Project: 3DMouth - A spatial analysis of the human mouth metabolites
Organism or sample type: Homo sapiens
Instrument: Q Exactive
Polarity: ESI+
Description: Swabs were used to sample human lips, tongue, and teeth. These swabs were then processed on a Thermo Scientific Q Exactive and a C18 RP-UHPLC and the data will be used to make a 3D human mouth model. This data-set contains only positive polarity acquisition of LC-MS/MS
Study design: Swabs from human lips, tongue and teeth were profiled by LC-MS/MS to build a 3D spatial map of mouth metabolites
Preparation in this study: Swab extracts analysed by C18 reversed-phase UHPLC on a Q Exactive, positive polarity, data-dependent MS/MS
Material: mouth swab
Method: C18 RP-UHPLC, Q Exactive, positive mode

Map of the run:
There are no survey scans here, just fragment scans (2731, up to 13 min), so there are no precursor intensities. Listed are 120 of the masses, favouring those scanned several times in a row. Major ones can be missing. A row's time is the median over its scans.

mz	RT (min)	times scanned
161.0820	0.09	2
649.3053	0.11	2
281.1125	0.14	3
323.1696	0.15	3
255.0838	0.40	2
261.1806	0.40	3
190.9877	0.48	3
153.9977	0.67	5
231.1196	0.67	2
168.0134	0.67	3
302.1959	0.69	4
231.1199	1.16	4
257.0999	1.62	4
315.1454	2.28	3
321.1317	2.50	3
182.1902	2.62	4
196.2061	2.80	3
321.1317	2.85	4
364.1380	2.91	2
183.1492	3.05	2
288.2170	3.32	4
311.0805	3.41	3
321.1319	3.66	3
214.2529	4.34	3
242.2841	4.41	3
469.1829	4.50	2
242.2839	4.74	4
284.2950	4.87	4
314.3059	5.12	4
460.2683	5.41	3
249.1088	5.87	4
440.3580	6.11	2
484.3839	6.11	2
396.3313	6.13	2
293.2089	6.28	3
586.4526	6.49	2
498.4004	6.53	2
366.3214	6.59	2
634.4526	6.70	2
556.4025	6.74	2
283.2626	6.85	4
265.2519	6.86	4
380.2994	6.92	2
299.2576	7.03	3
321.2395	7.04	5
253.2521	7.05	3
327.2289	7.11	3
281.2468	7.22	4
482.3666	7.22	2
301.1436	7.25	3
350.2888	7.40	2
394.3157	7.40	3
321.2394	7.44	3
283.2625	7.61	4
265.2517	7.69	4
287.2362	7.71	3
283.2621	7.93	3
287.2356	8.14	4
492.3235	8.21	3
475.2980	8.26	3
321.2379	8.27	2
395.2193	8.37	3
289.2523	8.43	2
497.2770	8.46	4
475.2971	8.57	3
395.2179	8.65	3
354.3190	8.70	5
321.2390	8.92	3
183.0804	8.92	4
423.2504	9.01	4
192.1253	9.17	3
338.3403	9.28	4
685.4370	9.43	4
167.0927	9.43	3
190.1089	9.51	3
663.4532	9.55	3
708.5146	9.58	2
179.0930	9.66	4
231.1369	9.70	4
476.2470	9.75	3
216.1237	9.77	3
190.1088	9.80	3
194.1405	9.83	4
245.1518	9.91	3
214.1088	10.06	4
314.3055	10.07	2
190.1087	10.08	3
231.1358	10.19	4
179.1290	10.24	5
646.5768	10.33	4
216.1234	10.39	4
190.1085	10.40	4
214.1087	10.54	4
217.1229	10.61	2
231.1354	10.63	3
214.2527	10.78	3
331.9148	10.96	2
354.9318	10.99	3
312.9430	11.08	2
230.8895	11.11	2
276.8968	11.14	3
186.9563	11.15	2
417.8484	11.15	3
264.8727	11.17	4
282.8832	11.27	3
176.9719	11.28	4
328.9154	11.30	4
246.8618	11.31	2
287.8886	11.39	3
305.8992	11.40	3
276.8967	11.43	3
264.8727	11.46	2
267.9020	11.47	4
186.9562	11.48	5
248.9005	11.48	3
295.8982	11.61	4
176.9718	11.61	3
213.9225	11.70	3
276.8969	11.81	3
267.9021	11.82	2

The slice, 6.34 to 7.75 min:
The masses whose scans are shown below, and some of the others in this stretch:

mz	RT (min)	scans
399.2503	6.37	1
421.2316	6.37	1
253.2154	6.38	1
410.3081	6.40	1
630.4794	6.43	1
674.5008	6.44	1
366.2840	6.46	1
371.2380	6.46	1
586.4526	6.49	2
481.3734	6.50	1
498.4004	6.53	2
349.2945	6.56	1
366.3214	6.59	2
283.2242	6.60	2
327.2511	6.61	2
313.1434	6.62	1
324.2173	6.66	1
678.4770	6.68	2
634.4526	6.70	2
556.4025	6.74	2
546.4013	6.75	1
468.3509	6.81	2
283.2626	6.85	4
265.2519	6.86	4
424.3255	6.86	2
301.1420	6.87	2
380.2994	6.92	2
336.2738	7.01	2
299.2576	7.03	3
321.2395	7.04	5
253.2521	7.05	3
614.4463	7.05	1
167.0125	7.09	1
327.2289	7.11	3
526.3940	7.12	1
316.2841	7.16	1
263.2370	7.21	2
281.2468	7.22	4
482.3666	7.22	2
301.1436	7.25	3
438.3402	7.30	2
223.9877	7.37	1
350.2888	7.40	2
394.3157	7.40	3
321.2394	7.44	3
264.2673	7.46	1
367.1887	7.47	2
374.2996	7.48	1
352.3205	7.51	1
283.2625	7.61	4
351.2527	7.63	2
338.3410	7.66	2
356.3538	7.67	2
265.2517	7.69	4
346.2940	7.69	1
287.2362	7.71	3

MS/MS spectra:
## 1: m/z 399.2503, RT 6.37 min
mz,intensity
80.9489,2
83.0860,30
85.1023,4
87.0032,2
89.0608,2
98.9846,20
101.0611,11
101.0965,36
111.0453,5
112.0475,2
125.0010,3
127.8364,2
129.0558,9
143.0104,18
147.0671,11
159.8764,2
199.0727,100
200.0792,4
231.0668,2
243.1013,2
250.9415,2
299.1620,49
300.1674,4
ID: Tentative: Tri(butoxyethyl)phosphate (C18H39O7P, [M+H]+), CCCCOCCOP(=O)(OCCOCCCC)OCCOCCCC, or a close isomer.
Peak formulas, by exact mass: 299.1620 C12H28O6P+ loss of C6H12O; 243.1013 C8H20O6P+ loss of C10H20O; 199.0727 C6H16O5P+; 143.0104 C2H8O5P+; 125.0010 C2H6O4P+; 101.0965 C6H13O+; 98.9846 H4O4P+; 83.0860 C6H11+

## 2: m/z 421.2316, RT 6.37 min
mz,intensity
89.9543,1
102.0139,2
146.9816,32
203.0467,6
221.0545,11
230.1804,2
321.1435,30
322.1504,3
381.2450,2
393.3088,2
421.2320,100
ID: Comes out with scan 1, and the two masses fit one molecule, C18H39O7P, as [M+H]+ there and [M+Na]+ here. That would make the ion C18H39NaO7P+.
Peak formulas, by exact mass: 421.2320 C18H39NaO7P+ (precursor); 381.2450 C18H38O6P+ loss of HNaO; 321.1435 C12H27NaO6P+ loss of C6H12O; 146.9816 C2H5NaO4P+
Chance of each structure for C18H39O7P [M+Na]+: Tri(butoxyethyl)phosphate, CCCCOCCOP(=O)(OCCOCCCC)OCCOCCCC, p=17%; something else, p=83%

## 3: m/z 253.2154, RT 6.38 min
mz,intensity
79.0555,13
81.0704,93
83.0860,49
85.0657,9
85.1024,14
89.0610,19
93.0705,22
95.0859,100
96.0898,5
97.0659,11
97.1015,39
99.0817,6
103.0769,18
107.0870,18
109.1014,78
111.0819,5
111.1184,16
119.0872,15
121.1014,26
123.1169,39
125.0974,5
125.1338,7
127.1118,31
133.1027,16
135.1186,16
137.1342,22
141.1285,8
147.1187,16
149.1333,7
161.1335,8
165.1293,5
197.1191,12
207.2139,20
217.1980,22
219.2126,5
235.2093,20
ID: Ion formula C16H29O2+; adduct and structure open. (p = 1.00).
Peak formulas, by exact mass: 235.2093 C16H27O+ loss of H2O; 217.1980 C16H25+ loss of 2 H2O; 207.2139 C15H27+ loss of CH2O2; 165.1293 C11H17O+ loss of C5H12O; 149.1333 C11H17+ loss of C5H12O2; 141.1285 C9H17O+ loss of C7H12O; 137.1342 C10H17+ loss of C6H12O2; 135.1186 C10H15+ loss of C6H14O2; 133.1027 C10H13+; 127.1118 C8H15O+ loss of C8H14O; 125.1338 C9H17+ loss of C7H12O2; 125.0974 C8H13O+ loss of C8H16O; 123.1169 C9H15+ loss of C7H14O2; 121.1014 C9H13+ loss of C7H16O2; 119.0872 C9H11+; 111.1184 C8H15+ loss of C8H14O2; 111.0819 C7H11O+ loss of C9H18O; 109.1014 C8H13+ loss of C8H16O2; 107.0870 C8H11+ loss of C8H18O2; 103.0769 C5H11O2+ loss of C11H18; 99.0817 C6H11O+ loss of C10H18O; 97.1015 C7H13+ loss of C9H16O2; 97.0659 C6H9O+ loss of C10H20O; 95.0859 C7H11+ loss of C9H18O2; 93.0705 C7H9+ loss of C9H20O2; 85.1024 C6H13+ loss of C10H16O2; 85.0657 C5H9O+ loss of C11H20O; 83.0860 C6H11+ loss of C10H18O2; 81.0704 C6H9+ loss of C10H20O2; 79.0555 C6H7+ loss of C10H22O2

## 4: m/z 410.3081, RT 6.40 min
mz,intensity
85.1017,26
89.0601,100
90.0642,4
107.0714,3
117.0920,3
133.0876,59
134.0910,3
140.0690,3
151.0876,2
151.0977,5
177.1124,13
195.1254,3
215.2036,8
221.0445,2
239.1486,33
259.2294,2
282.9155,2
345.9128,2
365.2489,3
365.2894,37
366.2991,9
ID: Likely formula C20H40O7 ([M+NH4]+, ion C20H44NO7+). (p = 0.91).
Peak formulas, by exact mass: 365.2894 C19H41O6+ loss of CH3NO; 239.1486 C10H23O6+ loss of C10H21NO; 215.2036 C13H27O2+ loss of C7H17NO5; 177.1124 C8H17O4+; 151.0977 C6H15O4+; 133.0876 C6H13O3+; 89.0601 C4H9O2+; 85.1017 C6H13+
Chance of each structure for C20H40O7 [M+NH4]+: CCCCCCCCCOCCOCCOCCOCCOCCOC=O (in silico), p=14%; something else, p=86%

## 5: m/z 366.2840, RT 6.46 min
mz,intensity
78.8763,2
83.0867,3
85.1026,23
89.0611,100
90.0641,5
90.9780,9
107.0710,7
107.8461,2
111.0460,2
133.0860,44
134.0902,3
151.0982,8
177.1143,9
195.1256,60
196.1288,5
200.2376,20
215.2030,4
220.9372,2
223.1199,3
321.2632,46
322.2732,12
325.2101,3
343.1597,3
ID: Ion formula C18H40NO6+; adduct and structure open. (p = 0.97).
Peak formulas, by exact mass: 321.2632 C17H37O5+ loss of CH3NO; 215.2030 C13H27O2+ loss of C5H13NO4; 200.2376 C13H30N+ loss of C5H10O6; 177.1143 C8H17O4+ loss of C10H23NO2; 151.0982 C6H15O4+; 133.0860 C6H13O3+; 107.0710 C4H11O3+; 89.0611 C4H9O2+; 85.1026 C6H13+

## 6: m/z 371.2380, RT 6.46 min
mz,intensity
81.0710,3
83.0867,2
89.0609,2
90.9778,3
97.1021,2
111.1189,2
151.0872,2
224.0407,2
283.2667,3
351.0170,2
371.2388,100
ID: Likely formula C18H36O6 ([M+Na]+, ion C18H36NaO6+). (p = 0.90). Likely class: Carboxylic acids and derivatives. This ion alone may not settle the call.
Peak formulas, by exact mass: 371.2388 C18H36NaO6+ (precursor); 111.1189 C8H15+; 97.1021 C7H13+; 89.0609 C4H9O2+; 83.0867 C6H11+; 81.0710 C6H9+

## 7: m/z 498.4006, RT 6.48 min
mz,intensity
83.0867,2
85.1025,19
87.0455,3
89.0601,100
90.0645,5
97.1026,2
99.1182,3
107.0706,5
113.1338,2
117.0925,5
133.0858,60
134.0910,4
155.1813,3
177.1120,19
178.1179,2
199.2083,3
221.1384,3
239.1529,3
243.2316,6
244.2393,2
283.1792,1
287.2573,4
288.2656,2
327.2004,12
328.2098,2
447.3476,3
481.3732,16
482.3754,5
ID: [M+NH4]+ of C25H52O8; a weak lead is CCCCCCCCCCCOCCOCCOCCOCCOCCOCCOCCO or something close to it. (p = 0.56). Likely class: Organooxygen compounds.
Peak formulas, by exact mass: 481.3732 C25H53O8+ loss of NH3; 327.2004 C14H31O8+ loss of C11H25N; 243.2316 C15H31O2+; 177.1120 C8H17O4+; 133.0858 C6H13O3+; 117.0925 C6H13O2+; 107.0706 C4H11O3+; 89.0601 C4H9O2+; 85.1025 C6H13+

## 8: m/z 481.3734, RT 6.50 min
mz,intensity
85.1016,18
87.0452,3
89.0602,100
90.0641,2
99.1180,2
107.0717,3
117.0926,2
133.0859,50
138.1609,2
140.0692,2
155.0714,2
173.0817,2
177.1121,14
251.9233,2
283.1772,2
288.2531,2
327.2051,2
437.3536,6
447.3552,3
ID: Appears at about the same time as scan 7, and the two masses fit one molecule, C25H52O8, as [M+NH4]+ there and [M+H]+ here. That would make the ion C25H53O8+.
Peak formulas, by exact mass: 437.3536 C23H49O7+ loss of C2H4O; 177.1121 C8H17O4+; 133.0859 C6H13O3+; 89.0602 C4H9O2+; 85.1016 C6H13+

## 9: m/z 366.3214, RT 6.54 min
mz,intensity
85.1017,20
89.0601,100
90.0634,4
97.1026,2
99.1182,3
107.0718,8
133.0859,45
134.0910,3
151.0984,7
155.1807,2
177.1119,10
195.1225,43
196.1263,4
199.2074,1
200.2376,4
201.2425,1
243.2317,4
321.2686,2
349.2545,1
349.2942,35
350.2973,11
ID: Likely formula C19H40O5 ([M+NH4]+, ion C19H44NO5+). (p = 0.99).
Peak formulas, by exact mass: 349.2942 C19H41O5+ loss of NH3; 195.1225 C8H19O5+ loss of C11H25N; 151.0984 C6H15O4+; 107.0718 C4H11O3+; 85.1017 C6H13+
Chance of each structure for C19H40O5 [M+NH4]+: 2-[2-[2-(2-undecoxyethoxy)ethoxy]ethoxy]ethanol, CCCCCCCCCCCOCCOCCOCCOCCO, p=49%; something else, p=51%

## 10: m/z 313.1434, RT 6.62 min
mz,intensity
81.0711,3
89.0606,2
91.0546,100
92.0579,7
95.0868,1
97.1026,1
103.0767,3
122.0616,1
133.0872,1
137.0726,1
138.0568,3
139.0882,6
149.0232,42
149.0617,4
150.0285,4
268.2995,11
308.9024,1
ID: [M+H]+ of C19H20O4: Benzyl butyl phthalate, CCCCOC(=O)c1ccccc1C(=O)OCc1ccccc1, or an isomer much like it. (p = 0.91). Likely class: Benzene and substituted derivatives.
Peak formulas, by exact mass: 149.0617 C9H9O2+ loss of C10H12O2; 149.0232 C8H5O3+ loss of C11H16O; 91.0546 C7H7+

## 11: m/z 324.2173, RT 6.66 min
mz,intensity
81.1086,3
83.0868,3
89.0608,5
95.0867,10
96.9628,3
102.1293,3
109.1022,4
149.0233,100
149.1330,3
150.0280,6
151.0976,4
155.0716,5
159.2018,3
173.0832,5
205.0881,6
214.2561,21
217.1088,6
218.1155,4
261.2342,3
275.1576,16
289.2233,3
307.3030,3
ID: Ion formula C18H30NO4+; adduct and structure open. (p = 0.97).
Peak formulas, by exact mass: 173.0832 C8H13O4+ loss of C10H17N; 155.0716 C8H11O3+ loss of C10H19NO; 151.0976 C6H15O4+ loss of C12H15N; 149.0233 C8H5O3+; 95.0867 C7H11+

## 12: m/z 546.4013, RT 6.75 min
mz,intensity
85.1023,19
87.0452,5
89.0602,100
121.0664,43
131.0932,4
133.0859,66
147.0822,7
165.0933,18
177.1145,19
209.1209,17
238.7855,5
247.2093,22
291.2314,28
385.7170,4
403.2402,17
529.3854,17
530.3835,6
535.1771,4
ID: Likely formula C29H52O8 ([M+NH4]+, ion C29H56NO8+). (p = 0.99).
Peak formulas, by exact mass: 291.2314 C19H31O2+; 247.2093 C17H27O+; 165.0933 C10H13O2+; 147.0822 C10H11O+; 121.0664 C8H9O+; 87.0452 C4H7O2+; 85.1023 C6H13+
Chance of each structure for C29H52O8 [M+NH4]+: CCCCCCCCCc1ccc(OCCOCCOCCOCCOCCOCCOCCO)cc1, p=49%; CCCCCCC(C)(C)c1ccc(OCCOCCOCCOCCOCCOCCOCCO)cc1, p=7%; CCCCCCCCCc1ccccc1OCCOCCOCCOCCOCCOCCOCCO, p=6%; something else, p=38%

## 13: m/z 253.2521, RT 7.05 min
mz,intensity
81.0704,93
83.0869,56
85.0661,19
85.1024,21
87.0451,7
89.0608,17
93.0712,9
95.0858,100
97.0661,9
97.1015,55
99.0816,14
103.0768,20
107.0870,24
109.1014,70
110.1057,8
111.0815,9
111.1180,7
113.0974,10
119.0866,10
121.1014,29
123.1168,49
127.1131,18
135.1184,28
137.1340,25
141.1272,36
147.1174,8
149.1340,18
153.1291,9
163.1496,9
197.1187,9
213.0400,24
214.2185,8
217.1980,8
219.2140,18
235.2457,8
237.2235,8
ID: Ion formula C17H33O+; adduct and structure open. This ion alone may not settle the call. (p = 0.98).
Peak formulas, by exact mass: 237.2235 C16H29O+ loss of CH4; 235.2457 C17H31+ loss of H2O; 219.2140 C16H27+; 153.1291 C10H17O+ loss of C7H16; 141.1272 C9H17O+ loss of C8H16; 137.1340 C10H17+ loss of C7H16O; 135.1184 C10H15+; 127.1131 C8H15O+ loss of C9H18; 123.1168 C9H15+ loss of C8H18O; 121.1014 C9H13+; 113.0974 C7H13O+ loss of C10H20; 111.1180 C8H15+ loss of C9H18O; 111.0815 C7H11O+ loss of C10H22; 109.1014 C8H13+ loss of C9H20O; 107.0870 C8H11+; 99.0816 C6H11O+ loss of C11H22; 97.1015 C7H13+ loss of C10H20O; 97.0661 C6H9O+ loss of C11H24; 95.0858 C7H11+ loss of C10H22O; 93.0712 C7H9+; 85.1024 C6H13+ loss of C11H20O; 85.0661 C5H9O+ loss of C12H24; 83.0869 C6H11+ loss of C11H22O; 81.0704 C6H9+ loss of C11H24O

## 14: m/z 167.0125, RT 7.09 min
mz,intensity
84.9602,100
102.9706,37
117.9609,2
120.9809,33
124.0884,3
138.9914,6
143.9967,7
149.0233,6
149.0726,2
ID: Likely inorganic or metal-containing ion. (p = 0.80)

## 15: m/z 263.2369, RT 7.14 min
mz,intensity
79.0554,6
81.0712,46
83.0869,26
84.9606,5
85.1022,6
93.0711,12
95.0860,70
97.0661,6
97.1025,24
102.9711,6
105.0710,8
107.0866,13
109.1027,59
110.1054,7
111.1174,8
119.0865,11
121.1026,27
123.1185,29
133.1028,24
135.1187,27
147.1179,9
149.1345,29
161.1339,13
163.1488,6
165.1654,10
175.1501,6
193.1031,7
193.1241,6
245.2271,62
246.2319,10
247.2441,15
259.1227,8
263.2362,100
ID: Ion formula C18H31O+; adduct and structure open. (p = 1.00). Likely class: Fatty Acyls.
Peak formulas, by exact mass: 263.2362 C18H31O+ (precursor); 245.2271 C18H29+ loss of H2O; 175.1501 C13H19+ loss of C5H12O; 165.1654 C12H21+ loss of C6H10O; 163.1488 C12H19+ loss of C6H12O; 161.1339 C12H17+ loss of C6H14O; 149.1345 C11H17+ loss of C7H14O; 147.1179 C11H15+ loss of C7H16O; 135.1187 C10H15+ loss of C8H16O; 133.1028 C10H13+ loss of C8H18O; 123.1185 C9H15+ loss of C9H16O; 121.1026 C9H13+ loss of C9H18O; 119.0865 C9H11+ loss of C9H20O; 111.1174 C8H15+ loss of C10H16O; 109.1027 C8H13+ loss of C10H18O; 107.0866 C8H11+ loss of C10H20O; 105.0710 C8H9+ loss of C10H22O; 97.1025 C7H13+ loss of C11H18O; 97.0661 C6H9O+ loss of C12H22; 95.0860 C7H11+ loss of C11H20O; 93.0711 C7H9+ loss of C11H22O; 85.1022 C6H13+ loss of C12H18O; 83.0869 C6H11+ loss of C12H20O; 81.0712 C6H9+ loss of C12H22O; 79.0554 C6H7+ loss of C12H24O

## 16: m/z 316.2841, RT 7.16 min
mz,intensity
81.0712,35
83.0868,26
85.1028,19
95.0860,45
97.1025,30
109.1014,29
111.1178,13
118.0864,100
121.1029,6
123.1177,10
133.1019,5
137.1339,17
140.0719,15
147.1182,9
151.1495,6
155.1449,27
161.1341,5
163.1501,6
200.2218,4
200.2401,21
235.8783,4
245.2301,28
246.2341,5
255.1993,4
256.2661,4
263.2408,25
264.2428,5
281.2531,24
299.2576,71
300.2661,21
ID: Ion formula C18H38NO3+; adduct and structure open. (p = 1.00).
Peak formulas, by exact mass: 299.2576 C18H35O3+ loss of NH3; 263.2408 C18H31O+ loss of 2 H2O + NH3; 256.2661 C16H34NO+ loss of C2H4O2; 245.2301 C18H29+; 200.2401 C13H30N+ loss of C5H8O3; 163.1501 C12H19+; 161.1341 C12H17+; 155.1449 C10H19O+ loss of C8H19NO2; 151.1495 C11H19+; 147.1182 C11H15+; 137.1339 C10H17+; 133.1019 C10H13+; 123.1177 C9H15+; 121.1029 C9H13+; 111.1178 C8H15+; 109.1014 C8H13+; 97.1025 C7H13+; 95.0860 C7H11+; 85.1028 C6H13+; 83.0868 C6H11+; 81.0712 C6H9+

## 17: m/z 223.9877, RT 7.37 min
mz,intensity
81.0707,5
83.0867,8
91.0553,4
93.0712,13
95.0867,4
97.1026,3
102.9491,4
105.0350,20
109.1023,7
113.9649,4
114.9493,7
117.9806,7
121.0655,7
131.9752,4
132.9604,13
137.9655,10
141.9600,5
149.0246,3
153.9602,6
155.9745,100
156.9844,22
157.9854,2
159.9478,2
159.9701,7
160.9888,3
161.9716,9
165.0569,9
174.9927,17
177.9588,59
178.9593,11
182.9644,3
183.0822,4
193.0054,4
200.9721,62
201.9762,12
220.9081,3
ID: Likely inorganic or metal-containing ion. (p = 0.80)

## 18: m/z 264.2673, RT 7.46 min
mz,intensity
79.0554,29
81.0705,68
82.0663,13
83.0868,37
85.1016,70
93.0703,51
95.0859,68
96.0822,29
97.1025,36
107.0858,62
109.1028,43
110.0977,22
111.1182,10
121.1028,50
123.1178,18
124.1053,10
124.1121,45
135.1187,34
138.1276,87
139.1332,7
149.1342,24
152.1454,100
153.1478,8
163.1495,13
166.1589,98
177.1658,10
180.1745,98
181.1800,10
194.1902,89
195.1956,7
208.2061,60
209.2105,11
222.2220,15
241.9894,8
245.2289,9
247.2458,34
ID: Ion formula C18H34N+; adduct and structure open. (p = 1.00).
Peak formulas, by exact mass: 247.2458 C18H31+ loss of NH3; 222.2220 C15H28N+ loss of C3H6; 208.2061 C14H26N+ loss of C4H8; 194.1902 C13H24N+ loss of C5H10; 180.1745 C12H22N+ loss of C6H12; 177.1658 C13H21+ loss of C5H13N; 166.1589 C11H20N+ loss of C7H14; 163.1495 C12H19+ loss of C6H15N; 152.1454 C10H18N+ loss of C8H16; 149.1342 C11H17+ loss of C7H17N; 138.1276 C9H16N+ loss of C9H18; 135.1187 C10H15+ loss of C8H19N; 124.1121 C8H14N+ loss of C10H20; 123.1178 C9H15+ loss of C9H19N; 121.1028 C9H13+ loss of C9H21N; 111.1182 C8H15+ loss of C10H19N; 110.0977 C7H12N+ loss of C11H22; 109.1028 C8H13+ loss of C10H21N; 107.0858 C8H11+ loss of C10H23N; 97.1025 C7H13+ loss of C11H21N; 96.0822 C6H10N+ loss of C12H24; 95.0859 C7H11+ loss of C11H23N; 93.0703 C7H9+ loss of C11H25N; 85.1016 C6H13+ loss of C12H21N; 83.0868 C6H11+ loss of C12H23N; 82.0663 C5H8N+ loss of C13H26; 81.0705 C6H9+ loss of C12H25N; 79.0554 C6H7+ loss of C12H27N

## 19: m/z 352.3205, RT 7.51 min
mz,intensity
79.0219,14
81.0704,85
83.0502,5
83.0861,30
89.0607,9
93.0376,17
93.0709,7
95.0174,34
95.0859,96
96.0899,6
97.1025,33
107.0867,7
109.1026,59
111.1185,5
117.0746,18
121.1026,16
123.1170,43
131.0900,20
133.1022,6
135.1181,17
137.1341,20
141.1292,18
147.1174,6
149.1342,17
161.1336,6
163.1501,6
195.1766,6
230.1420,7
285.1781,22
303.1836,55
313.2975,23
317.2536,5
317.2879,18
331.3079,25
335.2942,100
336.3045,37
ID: Ion formula C22H42NO2+; adduct and structure open. (p = 1.00).
Peak formulas, by exact mass: 335.2942 C22H39O2+ loss of NH3; 317.2879 C22H37O+ loss of H2O + NH3; 195.1766 C13H23O+ loss of C9H19NO; 163.1501 C12H19+ loss of C10H23NO2; 161.1336 C12H17+; 149.1342 C11H17+; 147.1174 C11H15+; 141.1292 C9H17O+; 137.1341 C10H17+; 135.1181 C10H15+; 133.1022 C10H13+; 123.1170 C9H15+; 121.1026 C9H13+; 111.1185 C8H15+; 109.1026 C8H13+; 107.0867 C8H11+; 97.1025 C7H13+; 95.0859 C7H11+; 93.0709 C7H9+; 83.0861 C6H11+; 83.0502 C5H7O+; 81.0704 C6H9+

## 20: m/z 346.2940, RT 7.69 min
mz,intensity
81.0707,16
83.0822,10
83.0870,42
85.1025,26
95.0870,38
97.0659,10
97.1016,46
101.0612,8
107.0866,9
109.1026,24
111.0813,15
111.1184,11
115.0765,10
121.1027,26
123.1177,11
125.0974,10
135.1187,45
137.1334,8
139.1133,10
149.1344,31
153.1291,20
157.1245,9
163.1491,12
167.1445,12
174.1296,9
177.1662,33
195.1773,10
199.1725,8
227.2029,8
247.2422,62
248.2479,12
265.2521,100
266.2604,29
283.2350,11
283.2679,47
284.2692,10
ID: Likely formula C19H36O4 ([M+NH4]+, ion C19H40NO4+). (p = 0.95).
Peak formulas, by exact mass: 265.2521 C18H33O+; 247.2422 C18H31+; 227.2029 C14H27O2+ loss of C5H13NO2; 177.1662 C13H21+; 174.1296 C12H16N+; 167.1445 C11H19O+; 163.1491 C12H19+; 157.1245 C9H17O2+ loss of C10H23NO2; 153.1291 C10H17O+; 149.1344 C11H17+; 139.1133 C9H15O+; 137.1334 C10H17+; 135.1187 C10H15+; 125.0974 C8H13O+; 123.1177 C9H15+; 121.1027 C9H13+; 115.0765 C6H11O2+; 111.1184 C8H15+; 111.0813 C7H11O+; 109.1026 C8H13+; 107.0866 C8H11+; 101.0612 C5H9O2+; 97.1016 C7H13+; 97.0659 C6H9O+; 95.0870 C7H11+; 85.1025 C6H13+; 83.0870 C6H11+; 81.0707 C6H9+

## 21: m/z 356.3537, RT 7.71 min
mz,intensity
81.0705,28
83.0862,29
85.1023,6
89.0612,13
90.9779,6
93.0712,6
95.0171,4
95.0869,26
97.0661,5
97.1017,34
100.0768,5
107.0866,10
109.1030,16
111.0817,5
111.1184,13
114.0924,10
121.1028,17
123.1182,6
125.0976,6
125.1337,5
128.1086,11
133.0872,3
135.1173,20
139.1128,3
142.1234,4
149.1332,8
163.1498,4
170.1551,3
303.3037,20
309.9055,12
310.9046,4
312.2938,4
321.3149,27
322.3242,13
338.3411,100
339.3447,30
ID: Likely formula C22H45NO2 ([M+H]+, ion C22H46NO2+). (p = 0.88). Likely class: Fatty Acyls.
Peak formulas, by exact mass: 338.3411 C22H44NO+ loss of H2O; 321.3149 C22H41O+ loss of H2O + NH3; 303.3037 C22H39+ loss of 2 H2O + NH3; 163.1498 C12H19+; 149.1332 C11H17+; 142.1234 C8H16NO+; 135.1173 C10H15+; 128.1086 C7H14NO+; 125.1337 C9H17+; 125.0976 C8H13O+; 123.1182 C9H15+; 121.1028 C9H13+; 114.0924 C6H12NO+; 111.1184 C8H15+; 111.0817 C7H11O+; 109.1030 C8H13+; 107.0866 C8H11+; 100.0768 C5H10NO+; 97.1017 C7H13+; 97.0661 C6H9O+; 95.0869 C7H11+; 93.0712 C7H9+; 85.1023 C6H13+; 83.0862 C6H11+; 81.0705 C6H9+

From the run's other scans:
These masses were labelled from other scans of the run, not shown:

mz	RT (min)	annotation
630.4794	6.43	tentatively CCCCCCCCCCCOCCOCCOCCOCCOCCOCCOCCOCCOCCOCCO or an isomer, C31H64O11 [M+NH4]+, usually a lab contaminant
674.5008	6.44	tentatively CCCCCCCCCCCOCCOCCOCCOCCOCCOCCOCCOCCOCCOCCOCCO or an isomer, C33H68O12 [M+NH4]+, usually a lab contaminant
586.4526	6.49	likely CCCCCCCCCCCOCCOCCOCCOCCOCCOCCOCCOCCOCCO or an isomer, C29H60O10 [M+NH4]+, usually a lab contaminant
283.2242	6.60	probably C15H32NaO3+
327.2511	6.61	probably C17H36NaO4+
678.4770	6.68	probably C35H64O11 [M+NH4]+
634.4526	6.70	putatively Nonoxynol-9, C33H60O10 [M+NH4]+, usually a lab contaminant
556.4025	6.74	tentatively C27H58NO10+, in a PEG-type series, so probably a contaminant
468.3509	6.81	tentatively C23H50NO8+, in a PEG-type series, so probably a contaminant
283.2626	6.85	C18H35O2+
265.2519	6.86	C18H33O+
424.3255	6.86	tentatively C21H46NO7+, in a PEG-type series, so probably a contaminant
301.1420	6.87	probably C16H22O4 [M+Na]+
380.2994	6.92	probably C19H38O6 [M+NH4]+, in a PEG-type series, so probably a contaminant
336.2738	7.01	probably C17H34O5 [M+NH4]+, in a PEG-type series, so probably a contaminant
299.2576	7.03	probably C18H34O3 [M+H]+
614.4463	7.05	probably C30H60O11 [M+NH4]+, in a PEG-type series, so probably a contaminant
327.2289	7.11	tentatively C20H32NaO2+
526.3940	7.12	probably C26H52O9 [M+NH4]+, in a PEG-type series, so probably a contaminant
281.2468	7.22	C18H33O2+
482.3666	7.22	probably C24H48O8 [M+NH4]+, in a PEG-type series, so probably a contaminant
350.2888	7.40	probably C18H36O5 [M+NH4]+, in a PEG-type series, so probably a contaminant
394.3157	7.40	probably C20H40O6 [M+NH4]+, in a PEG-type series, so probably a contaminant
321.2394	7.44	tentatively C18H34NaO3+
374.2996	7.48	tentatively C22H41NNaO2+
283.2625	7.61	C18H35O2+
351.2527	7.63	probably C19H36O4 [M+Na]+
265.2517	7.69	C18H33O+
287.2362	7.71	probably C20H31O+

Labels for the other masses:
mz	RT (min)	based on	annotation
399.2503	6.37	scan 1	tentatively Tri(butoxyethyl)phosphate or an isomer, C18H39O7P [M+H]+, usually a lab contaminant
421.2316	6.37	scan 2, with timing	probably [M+Na]+ of the molecule that gives 399.2503 (tentatively Tri(butoxyethyl)phosphate or an isomer), usually a lab contaminant
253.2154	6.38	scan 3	C16H29O2+
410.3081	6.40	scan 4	probably C20H40O7 [M+NH4]+
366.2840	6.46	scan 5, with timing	probably [M+NH4]+ of the molecule that gives 371.2380 (C18H36O6)
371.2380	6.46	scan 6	probably C18H36O6 [M+Na]+
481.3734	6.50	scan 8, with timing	probably [M+H]+ of the molecule that gives 498.4004 (tentatively CCCCCCCCCCCOCCOCCOCCOCCOCCOCCOCCO or an isomer), usually a lab contaminant
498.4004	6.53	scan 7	tentatively CCCCCCCCCCCOCCOCCOCCOCCOCCOCCOCCO or an isomer, C25H52O8 [M+NH4]+, usually a lab contaminant
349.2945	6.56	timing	probably [M+H]+ of the molecule that gives 366.3214 (C19H40O5), in a PEG-type series, so probably a contaminant
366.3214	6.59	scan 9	probably C19H40O5 [M+NH4]+, in a PEG-type series, so probably a contaminant
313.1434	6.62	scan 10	Benzyl butyl phthalate or an isomer, C19H20O4 [M+H]+, usually a lab contaminant
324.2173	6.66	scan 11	C18H30NO4+
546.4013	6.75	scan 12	probably C29H52O8 [M+NH4]+
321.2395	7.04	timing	probably [M+Na]+ of the molecule that gives 299.2576 (C18H34O3)
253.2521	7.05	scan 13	probably C17H33O+
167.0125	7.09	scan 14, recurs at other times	probably an inorganic or metal-containing ion (perhaps background, or a peak's tail)
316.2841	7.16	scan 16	C18H38NO3+
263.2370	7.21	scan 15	C18H31O+
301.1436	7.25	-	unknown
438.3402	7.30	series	probably an ethoxylated polymer, in a series 44.026 Da apart in neutral mass
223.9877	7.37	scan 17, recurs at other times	probably an inorganic or metal-containing ion (perhaps background, or a peak's tail)
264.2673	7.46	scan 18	C18H34N+
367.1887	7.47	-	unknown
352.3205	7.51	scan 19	C22H42NO2+
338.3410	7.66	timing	probably [M+H-H2O]+ of the molecule that gives 356.3538 (C22H45NO2)
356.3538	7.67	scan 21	probably C22H45NO2 [M+H]+
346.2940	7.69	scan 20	probably C19H36O4 [M+NH4]+

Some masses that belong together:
- At 6.37 min, 2 masses probably come from one molecule, tentatively Tri(butoxyethyl)phosphate or an isomer (C18H39O7P), usually a lab contaminant: 399.2503 [M+H]+ and 421.2316 [M+Na]+.
- At 6.46 min, 2 masses probably come from one molecule, C18H36O6: 371.2380 [M+Na]+ and 366.2840 [M+NH4]+.
- At 6.53 min, 2 masses probably come from one molecule, tentatively CCCCCCCCCCCOCCOCCOCCOCCOCCOCCOCCO or an isomer (C25H52O8), usually a lab contaminant: 498.4004 [M+NH4]+ and 481.3734 [M+H]+.
- At 6.59 min, 2 masses probably come from one molecule, C19H40O5, in a PEG-type series, so probably a contaminant: 366.3214 [M+NH4]+ and 349.2945 [M+H]+.
- At 7.03 min, 2 masses probably come from one molecule, C18H34O3: 299.2576 [M+H]+ and 321.2395 [M+Na]+.
- At 7.67 min, 2 masses probably come from one molecule, C22H45NO2: 356.3538 [M+H]+ and 338.3410 [M+H-H2O]+.